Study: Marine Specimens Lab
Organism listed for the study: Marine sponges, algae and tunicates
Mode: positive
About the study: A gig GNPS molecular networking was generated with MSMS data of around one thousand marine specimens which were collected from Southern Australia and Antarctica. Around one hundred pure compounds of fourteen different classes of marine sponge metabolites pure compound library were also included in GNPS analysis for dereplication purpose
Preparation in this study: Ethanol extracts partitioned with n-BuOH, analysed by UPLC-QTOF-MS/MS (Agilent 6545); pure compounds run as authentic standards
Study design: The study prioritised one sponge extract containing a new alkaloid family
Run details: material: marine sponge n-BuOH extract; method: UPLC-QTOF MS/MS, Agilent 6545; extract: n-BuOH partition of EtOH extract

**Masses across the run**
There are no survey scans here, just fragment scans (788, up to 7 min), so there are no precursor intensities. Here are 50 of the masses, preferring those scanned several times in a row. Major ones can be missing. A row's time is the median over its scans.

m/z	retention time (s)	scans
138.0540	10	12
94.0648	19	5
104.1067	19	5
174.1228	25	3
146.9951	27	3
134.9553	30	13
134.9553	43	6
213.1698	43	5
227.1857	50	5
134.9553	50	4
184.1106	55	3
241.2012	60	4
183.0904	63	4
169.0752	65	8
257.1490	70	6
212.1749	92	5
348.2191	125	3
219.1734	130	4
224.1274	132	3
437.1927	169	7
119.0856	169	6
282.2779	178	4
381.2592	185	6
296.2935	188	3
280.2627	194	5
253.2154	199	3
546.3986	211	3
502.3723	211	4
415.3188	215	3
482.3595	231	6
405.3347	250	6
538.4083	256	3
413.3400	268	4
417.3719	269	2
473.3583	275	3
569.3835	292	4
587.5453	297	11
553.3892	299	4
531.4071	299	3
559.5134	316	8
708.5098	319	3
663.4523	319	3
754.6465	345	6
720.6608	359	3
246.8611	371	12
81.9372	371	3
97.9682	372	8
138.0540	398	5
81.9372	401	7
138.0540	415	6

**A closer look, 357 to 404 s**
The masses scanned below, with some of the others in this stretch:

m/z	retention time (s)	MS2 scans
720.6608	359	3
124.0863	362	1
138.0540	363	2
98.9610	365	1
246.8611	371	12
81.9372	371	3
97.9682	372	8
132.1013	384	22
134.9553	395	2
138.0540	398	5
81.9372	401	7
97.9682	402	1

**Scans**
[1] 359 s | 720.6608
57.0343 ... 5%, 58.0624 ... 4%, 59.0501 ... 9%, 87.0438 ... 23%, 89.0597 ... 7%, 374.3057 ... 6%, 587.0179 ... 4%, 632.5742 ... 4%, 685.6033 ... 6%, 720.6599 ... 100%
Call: Small ions: 89.0597 C4H9O2+, 87.0438 C4H7O2+, 59.0501 C3H7O+, 57.0343 C3H5O+. Possible markers: 89.0597 (polyethylene glycol unit). No confident formula. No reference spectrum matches.

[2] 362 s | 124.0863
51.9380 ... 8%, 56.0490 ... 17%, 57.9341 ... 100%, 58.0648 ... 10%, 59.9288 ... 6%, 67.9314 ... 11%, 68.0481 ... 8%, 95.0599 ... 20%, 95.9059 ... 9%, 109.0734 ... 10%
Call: Best ion formula, uncertain: C6H10N3+. Much of the strong signal is not assigned to this ion.

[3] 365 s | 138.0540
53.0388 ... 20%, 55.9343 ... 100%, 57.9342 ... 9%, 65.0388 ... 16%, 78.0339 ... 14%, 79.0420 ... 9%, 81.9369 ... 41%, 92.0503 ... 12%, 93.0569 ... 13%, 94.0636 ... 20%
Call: The ion is C7H8NO2+. Much of the strong signal is not assigned to this ion.

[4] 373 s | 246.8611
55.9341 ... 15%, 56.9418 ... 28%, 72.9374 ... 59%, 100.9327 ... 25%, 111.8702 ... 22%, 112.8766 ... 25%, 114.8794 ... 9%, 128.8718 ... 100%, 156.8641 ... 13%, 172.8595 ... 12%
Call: Likely inorganic or metal-containing ion.

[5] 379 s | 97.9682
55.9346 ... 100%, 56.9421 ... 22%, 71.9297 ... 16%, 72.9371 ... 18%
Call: Likely inorganic or metal-containing ion.

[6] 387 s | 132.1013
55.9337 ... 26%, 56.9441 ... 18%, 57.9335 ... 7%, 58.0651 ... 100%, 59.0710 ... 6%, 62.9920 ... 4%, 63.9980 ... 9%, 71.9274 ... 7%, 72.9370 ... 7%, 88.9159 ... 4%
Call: C6H14NO2+; most likely C6H13NO2 as [M+H]+. No structure assigned. Likely class: Carboxylic acids and derivatives.
Peak assignments:
- 58.0651 C3H8N+ (C3H6O2 lost)

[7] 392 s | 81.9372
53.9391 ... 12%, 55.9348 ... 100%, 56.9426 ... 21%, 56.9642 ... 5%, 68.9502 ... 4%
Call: Likely inorganic or metal-containing ion.

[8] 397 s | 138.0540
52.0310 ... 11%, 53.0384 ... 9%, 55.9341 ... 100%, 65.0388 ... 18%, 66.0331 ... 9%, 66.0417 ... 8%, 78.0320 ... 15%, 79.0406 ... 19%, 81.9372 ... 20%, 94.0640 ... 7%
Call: The ion is C7H8NO2+. Much of the strong signal is not assigned to this ion.

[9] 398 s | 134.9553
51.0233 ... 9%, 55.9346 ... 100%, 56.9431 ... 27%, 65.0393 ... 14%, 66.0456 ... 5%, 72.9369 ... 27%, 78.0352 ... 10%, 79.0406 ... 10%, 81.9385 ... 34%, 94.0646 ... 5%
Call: Likely iron adduct ion: FeC2H7OS+.

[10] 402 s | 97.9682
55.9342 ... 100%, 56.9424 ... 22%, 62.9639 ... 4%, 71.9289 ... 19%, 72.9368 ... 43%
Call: Likely inorganic or metal-containing ion.

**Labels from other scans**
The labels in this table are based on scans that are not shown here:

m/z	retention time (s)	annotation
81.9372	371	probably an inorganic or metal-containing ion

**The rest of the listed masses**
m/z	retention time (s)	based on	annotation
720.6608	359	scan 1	unlabelled
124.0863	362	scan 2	tentatively C6H10N3+ (the spectrum may be mixed)
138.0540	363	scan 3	probably C7H8NO2+ (the spectrum may be mixed)
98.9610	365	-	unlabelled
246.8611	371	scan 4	probably an inorganic or metal-containing ion
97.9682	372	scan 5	probably an inorganic or metal-containing ion
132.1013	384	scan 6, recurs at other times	probably C6H13NO2 [M+H]+ (perhaps background, or a peak's tail)
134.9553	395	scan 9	probably an iron adduct ion
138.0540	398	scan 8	probably C7H8NO2+ (the spectrum may be mixed)
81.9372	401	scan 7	probably an inorganic or metal-containing ion
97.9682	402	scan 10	probably an inorganic or metal-containing ion